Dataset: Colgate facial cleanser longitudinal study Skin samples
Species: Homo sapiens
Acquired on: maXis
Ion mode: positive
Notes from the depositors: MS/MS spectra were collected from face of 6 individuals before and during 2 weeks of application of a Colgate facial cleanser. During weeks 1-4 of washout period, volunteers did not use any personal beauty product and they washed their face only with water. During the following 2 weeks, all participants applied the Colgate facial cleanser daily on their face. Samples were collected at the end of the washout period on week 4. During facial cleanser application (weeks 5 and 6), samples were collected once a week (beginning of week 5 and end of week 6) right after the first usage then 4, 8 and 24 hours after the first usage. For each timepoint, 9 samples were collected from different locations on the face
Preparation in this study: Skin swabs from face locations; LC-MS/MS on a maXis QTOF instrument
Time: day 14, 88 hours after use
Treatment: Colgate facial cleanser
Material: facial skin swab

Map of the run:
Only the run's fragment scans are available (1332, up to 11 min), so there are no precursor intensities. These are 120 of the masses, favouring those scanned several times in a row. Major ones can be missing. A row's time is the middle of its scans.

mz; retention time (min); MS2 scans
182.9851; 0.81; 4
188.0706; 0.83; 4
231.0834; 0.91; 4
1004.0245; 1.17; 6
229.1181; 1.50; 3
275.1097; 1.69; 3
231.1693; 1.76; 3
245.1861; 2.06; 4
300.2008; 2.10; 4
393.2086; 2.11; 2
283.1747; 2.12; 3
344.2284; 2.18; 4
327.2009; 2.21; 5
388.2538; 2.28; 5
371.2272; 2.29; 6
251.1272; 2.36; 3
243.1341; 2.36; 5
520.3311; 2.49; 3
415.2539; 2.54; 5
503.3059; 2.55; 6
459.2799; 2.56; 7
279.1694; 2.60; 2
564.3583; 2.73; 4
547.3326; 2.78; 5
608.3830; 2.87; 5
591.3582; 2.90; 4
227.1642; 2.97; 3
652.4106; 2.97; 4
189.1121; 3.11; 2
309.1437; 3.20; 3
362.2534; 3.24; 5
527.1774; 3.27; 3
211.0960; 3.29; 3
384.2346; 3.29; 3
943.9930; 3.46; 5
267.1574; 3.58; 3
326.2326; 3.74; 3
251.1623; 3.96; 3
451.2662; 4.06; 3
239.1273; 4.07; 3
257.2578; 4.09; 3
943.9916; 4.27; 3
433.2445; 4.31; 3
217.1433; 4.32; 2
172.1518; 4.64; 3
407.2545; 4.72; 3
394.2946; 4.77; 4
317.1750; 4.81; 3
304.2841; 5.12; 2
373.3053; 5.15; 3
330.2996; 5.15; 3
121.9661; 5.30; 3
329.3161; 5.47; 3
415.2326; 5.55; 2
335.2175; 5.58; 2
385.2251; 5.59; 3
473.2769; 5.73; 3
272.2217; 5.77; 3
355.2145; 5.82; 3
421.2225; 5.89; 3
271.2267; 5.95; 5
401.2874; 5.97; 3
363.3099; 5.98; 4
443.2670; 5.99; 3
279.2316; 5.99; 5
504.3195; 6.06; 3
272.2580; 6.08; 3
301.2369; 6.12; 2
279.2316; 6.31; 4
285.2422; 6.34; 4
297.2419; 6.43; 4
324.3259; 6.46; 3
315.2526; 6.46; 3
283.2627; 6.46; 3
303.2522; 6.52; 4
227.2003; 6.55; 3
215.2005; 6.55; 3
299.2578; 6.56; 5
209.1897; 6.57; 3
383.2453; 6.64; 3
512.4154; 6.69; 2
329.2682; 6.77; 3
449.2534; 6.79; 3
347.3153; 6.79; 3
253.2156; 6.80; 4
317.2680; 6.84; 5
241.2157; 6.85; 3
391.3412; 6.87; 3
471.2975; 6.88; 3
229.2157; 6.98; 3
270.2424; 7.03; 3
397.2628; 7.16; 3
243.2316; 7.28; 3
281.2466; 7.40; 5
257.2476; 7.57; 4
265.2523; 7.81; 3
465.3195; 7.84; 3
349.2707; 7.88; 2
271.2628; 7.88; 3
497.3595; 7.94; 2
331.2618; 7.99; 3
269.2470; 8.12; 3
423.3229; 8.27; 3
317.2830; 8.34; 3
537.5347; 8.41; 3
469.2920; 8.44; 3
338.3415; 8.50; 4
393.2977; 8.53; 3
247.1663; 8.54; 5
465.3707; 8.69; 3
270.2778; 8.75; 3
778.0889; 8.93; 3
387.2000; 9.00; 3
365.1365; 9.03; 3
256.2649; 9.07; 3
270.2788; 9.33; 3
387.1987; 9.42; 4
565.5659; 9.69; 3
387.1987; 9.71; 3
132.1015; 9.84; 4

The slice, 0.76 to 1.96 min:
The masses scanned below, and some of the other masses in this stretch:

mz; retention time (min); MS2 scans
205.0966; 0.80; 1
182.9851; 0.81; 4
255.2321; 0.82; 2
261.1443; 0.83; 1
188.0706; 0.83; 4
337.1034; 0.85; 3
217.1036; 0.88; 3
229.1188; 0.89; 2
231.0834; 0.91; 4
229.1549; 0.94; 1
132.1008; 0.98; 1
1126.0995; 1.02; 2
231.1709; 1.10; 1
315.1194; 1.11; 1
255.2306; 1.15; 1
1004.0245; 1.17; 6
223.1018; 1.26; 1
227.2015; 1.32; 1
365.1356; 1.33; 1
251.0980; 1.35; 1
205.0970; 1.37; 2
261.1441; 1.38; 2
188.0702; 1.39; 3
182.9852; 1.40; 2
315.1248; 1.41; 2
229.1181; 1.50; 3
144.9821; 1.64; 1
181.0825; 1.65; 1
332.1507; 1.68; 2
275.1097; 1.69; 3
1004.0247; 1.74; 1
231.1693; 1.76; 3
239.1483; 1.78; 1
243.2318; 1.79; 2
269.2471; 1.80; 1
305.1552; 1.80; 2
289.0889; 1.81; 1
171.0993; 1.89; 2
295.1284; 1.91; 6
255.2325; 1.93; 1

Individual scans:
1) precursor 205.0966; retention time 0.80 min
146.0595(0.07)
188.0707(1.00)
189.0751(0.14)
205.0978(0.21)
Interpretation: Likely Tryptophan, NC(Cc1c[nH]c2ccccc12)C(=O)O (C11H12N2O2, [M+H]+). Estimated probability 0.78.
Fragment ions:
205.0978 = C11H13N2O2+ (precursor)
188.0707 = C11H10NO2+ (NH3 lost)
146.0595 = C9H8NO+ (C2H5NO lost)
Ranked candidates for C11H12N2O2 [M+H]+:
Tryptophan, NC(Cc1c[nH]c2ccccc12)C(=O)O: 78%
not listed: 22%

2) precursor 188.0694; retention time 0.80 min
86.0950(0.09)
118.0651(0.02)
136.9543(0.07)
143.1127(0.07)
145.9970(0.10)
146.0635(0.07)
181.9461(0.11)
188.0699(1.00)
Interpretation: Elutes with scan 1, and together they fit one molecule, C11H12N2O2, as [M+H]+ there and [M+H-NH3]+ here. That would make the ion C11H10NO2+.

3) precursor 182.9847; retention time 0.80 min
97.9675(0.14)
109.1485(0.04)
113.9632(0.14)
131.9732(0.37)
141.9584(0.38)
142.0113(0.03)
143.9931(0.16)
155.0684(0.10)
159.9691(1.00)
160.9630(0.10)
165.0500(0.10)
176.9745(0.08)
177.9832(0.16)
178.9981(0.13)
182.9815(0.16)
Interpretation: Likely inorganic or metal-containing ion. Estimated probability 0.80.

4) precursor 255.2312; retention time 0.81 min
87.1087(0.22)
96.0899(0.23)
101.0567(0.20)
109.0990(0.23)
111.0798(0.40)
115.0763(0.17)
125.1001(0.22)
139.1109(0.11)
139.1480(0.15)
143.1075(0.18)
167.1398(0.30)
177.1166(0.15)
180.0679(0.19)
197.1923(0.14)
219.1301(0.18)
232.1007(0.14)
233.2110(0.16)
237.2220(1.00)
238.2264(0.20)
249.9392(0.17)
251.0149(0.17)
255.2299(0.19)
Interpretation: Likely formula C16H30O2 ([M+H]+, ion C16H31O2+). Much of the strong signal is not assigned to this ion.

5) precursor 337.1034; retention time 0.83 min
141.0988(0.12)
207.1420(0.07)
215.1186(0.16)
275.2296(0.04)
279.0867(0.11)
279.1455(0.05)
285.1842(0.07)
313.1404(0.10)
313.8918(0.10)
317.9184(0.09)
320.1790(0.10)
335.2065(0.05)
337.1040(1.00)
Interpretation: Best ion formula, uncertain: C18H18NaO5+. Another ion of the same compound would help confirm this.

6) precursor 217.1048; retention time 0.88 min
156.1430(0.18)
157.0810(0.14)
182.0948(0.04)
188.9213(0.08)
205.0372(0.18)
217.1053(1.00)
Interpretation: Best ion formula, uncertain: C6H13N6O3+. This scan alone may not settle the call.

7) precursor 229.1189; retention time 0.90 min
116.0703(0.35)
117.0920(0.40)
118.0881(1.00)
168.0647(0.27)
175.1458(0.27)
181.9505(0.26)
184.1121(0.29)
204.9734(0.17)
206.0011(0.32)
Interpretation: Composition C10H17N2O4+; not identified further. This scan alone may not settle the call.

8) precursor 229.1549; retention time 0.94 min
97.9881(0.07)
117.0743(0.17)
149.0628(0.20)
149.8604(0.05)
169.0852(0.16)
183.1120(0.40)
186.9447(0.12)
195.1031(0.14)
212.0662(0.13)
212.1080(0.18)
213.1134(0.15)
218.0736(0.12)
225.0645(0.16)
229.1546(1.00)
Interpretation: Best ion formula, uncertain: C11H21N2O3+. This scan alone may not settle the call.

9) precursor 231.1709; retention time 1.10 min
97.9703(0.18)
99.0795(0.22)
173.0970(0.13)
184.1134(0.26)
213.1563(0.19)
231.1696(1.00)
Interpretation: Best ion formula, uncertain: C11H23N2O3+. This scan alone may not settle the call.

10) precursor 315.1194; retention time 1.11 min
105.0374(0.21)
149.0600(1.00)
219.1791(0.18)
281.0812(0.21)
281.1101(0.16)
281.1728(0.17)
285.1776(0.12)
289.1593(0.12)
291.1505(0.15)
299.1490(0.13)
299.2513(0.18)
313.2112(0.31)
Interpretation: Best ion formula, uncertain: C18H19O5+. This scan alone may not settle the call. Much of the strong signal is not assigned to this ion.

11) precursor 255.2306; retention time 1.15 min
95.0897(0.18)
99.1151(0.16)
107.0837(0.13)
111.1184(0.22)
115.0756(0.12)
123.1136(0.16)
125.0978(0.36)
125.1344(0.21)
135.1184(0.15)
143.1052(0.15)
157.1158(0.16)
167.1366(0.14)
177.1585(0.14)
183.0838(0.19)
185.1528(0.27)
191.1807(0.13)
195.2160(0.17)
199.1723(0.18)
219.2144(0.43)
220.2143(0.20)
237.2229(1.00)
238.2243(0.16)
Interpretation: Likely formula C16H30O2 ([M+H]+, ion C16H31O2+). Much of the strong signal is not assigned to this ion.

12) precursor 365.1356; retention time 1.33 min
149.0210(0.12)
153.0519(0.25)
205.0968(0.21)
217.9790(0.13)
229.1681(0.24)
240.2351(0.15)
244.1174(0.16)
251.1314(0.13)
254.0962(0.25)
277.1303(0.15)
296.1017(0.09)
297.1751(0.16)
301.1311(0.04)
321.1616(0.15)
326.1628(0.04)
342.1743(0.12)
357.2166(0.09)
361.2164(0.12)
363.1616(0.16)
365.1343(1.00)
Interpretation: Best ion formula, uncertain: C20H22NaO5+. Another ion of the same compound would help confirm this.

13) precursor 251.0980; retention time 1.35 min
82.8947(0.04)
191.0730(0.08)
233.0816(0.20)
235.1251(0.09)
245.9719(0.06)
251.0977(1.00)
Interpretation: Best ion formula, uncertain: C10H16N2NaO4+. This scan alone may not settle the call.

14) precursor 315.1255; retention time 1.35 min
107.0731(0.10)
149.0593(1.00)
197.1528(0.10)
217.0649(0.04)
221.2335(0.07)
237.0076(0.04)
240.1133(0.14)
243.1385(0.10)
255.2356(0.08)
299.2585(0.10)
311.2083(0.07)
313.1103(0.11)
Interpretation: Formula candidates: C17H20N2O2P+, score 0.61. The first would be C17H19N2O2P as [M+H]+.

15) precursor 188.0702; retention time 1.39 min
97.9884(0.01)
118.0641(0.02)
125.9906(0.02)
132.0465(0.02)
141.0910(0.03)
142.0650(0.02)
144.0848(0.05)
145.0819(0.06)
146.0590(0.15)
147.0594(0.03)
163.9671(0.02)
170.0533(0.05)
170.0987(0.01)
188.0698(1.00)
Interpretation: Composition C11H10NO2+; not identified further.

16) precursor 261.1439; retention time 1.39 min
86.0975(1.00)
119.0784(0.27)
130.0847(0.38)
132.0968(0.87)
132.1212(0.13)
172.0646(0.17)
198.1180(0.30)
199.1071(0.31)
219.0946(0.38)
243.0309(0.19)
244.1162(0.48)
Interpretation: Mass differences fit NH3 to 244.1162. By mass alone: 86.0975 C5H12N+. Possible markers: 86.0975 (leucine or isoleucine immonium).

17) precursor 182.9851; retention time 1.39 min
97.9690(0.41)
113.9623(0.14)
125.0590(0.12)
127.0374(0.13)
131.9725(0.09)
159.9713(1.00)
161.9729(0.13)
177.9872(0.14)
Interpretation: Likely inorganic or metal-containing ion. Estimated probability 0.80.

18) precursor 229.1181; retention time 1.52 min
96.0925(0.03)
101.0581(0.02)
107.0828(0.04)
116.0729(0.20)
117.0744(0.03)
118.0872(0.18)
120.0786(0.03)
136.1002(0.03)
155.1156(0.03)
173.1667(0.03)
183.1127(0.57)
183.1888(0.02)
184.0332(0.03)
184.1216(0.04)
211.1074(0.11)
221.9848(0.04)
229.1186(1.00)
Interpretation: Likely formula C10H16N2O4 ([M+H]+, ion C10H17N2O4+). Estimated probability 0.90.
Fragment ions:
229.1186 = C10H17N2O4+ (precursor)
211.1074 = C10H15N2O3+ (H2O lost)
183.1127 = C9H15N2O2+ (CH2O2 lost)
118.0872 = C5H12NO2+ (C5H5NO2 lost)
Ranked candidates for C10H16N2O4 [M+H]+:
Pyroglutamylvaline, CC(C)C(NC(=O)C1CCC(=O)N1)C(=O)O: 30%
3-(3,6-dioxo-5-propan-2-ylpiperazin-2-yl)propanoic acid, CC(C)C1NC(=O)C(CCC(=O)O)NC1=O: 11%
not listed: 59%

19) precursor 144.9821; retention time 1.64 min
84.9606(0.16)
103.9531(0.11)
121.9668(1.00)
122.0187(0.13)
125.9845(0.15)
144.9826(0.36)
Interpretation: Likely inorganic or metal-containing ion. Estimated probability 0.80.

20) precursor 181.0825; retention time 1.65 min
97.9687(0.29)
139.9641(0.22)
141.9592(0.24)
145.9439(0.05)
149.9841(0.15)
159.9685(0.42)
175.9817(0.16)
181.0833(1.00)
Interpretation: Likely inorganic or metal-containing ion. This scan alone may not settle the call. Estimated probability 0.66.

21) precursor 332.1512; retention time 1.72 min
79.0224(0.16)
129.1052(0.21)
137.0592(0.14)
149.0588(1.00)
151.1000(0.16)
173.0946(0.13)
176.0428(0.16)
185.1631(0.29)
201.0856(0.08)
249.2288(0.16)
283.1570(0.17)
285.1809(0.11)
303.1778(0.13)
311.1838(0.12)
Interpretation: Best ion formula, uncertain: C18H22NO5+. This scan alone may not settle the call.

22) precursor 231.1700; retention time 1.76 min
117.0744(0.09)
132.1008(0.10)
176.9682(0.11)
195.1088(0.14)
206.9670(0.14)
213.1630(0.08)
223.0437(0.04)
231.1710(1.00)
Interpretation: Composition C11H23N2O3+; not identified further. This scan alone may not settle the call.

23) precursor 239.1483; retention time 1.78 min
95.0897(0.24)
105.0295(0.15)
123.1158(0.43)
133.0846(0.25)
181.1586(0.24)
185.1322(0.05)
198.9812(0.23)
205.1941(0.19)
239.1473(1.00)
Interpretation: Best ion formula, uncertain: C10H23O6+. This scan alone may not settle the call.

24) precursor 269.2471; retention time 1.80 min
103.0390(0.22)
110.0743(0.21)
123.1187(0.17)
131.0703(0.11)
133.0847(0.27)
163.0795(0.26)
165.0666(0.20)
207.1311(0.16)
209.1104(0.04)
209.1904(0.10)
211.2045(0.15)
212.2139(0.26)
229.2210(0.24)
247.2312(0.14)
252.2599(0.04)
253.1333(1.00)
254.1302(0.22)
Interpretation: Best ion formula, uncertain: C17H33O2+. This scan alone may not settle the call. Much of the strong signal is not assigned to this ion.

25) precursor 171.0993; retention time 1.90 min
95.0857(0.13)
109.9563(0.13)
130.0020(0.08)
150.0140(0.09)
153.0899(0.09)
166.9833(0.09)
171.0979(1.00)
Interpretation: Best ion formula, uncertain: C7H16NaO3+. This scan alone may not settle the call.

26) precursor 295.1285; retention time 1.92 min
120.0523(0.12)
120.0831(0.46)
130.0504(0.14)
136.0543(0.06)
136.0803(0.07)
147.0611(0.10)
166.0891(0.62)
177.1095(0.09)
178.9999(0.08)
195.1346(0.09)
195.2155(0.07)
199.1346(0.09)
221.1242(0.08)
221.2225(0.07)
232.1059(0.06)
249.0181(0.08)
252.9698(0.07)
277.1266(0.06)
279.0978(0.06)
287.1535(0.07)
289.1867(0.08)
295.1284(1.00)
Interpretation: Composition C14H19N2O5+; not identified further.

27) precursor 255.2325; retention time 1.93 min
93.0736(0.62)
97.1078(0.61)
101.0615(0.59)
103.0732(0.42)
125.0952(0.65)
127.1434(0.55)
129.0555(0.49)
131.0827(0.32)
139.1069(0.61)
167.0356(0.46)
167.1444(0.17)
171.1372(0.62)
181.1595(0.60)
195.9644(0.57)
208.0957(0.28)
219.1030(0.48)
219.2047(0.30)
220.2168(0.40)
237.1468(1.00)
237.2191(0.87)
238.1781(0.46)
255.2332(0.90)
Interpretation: Best ion formula, uncertain: C16H31O2+. Much of the strong signal is not assigned to this ion.

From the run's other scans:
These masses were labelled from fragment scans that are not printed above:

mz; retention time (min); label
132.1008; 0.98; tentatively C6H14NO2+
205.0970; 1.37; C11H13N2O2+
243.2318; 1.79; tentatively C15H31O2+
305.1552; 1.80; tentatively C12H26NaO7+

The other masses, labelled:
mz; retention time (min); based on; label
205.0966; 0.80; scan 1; likely Tryptophan, C11H12N2O2 [M+H]+
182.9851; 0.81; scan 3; probably an inorganic or metal-containing ion
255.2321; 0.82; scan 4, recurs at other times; probably C16H30O2 [M+H]+ (the spectrum may be mixed) (perhaps background, or a peak's tail)
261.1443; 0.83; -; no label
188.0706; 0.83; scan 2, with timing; probably [M+H-NH3]+ of the molecule that gives 205.0966 (likely Tryptophan)
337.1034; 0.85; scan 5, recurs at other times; tentatively C18H18NaO5+ (perhaps background, or a peak's tail)
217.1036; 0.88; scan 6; tentatively C6H13N6O3+
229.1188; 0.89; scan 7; probably C10H17N2O4+
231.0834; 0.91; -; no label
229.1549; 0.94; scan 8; tentatively C11H21N2O3+
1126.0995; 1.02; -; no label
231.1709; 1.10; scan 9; tentatively C11H23N2O3+
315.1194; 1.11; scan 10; tentatively C18H19O5+ (the spectrum may be mixed)
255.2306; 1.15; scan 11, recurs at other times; probably C16H30O2 [M+H]+ (the spectrum may be mixed) (perhaps background, or a peak's tail)
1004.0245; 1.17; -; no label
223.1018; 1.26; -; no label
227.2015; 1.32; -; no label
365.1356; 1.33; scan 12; tentatively C20H22NaO5+
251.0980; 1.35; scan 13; tentatively C10H16N2NaO4+
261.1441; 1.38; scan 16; no label
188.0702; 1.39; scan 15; probably C11H10NO2+
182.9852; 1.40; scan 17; probably an inorganic or metal-containing ion
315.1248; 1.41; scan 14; no label
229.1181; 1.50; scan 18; probably C10H16N2O4 [M+H]+
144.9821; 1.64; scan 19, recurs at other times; probably an inorganic or metal-containing ion (perhaps background, or a peak's tail)
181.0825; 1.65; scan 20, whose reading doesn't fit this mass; no label
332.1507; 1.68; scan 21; tentatively C18H22NO5+
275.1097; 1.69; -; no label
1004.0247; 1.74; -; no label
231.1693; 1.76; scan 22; probably C11H23N2O3+
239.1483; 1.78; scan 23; tentatively C10H23O6+, in a PEG-type series, so probably a contaminant
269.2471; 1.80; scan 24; tentatively C17H33O2+ (the spectrum may be mixed)
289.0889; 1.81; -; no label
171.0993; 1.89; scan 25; tentatively C7H16NaO3+
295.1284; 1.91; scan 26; probably C14H19N2O5+
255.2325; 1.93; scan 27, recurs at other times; tentatively C16H31O2+ (the spectrum may be mixed) (perhaps background, or a peak's tail)

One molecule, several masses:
- At 0.80 min, 2 masses probably come from one molecule, likely Tryptophan (C11H12N2O2): 205.0966 [M+H]+ and 188.0706 [M+H-NH3]+.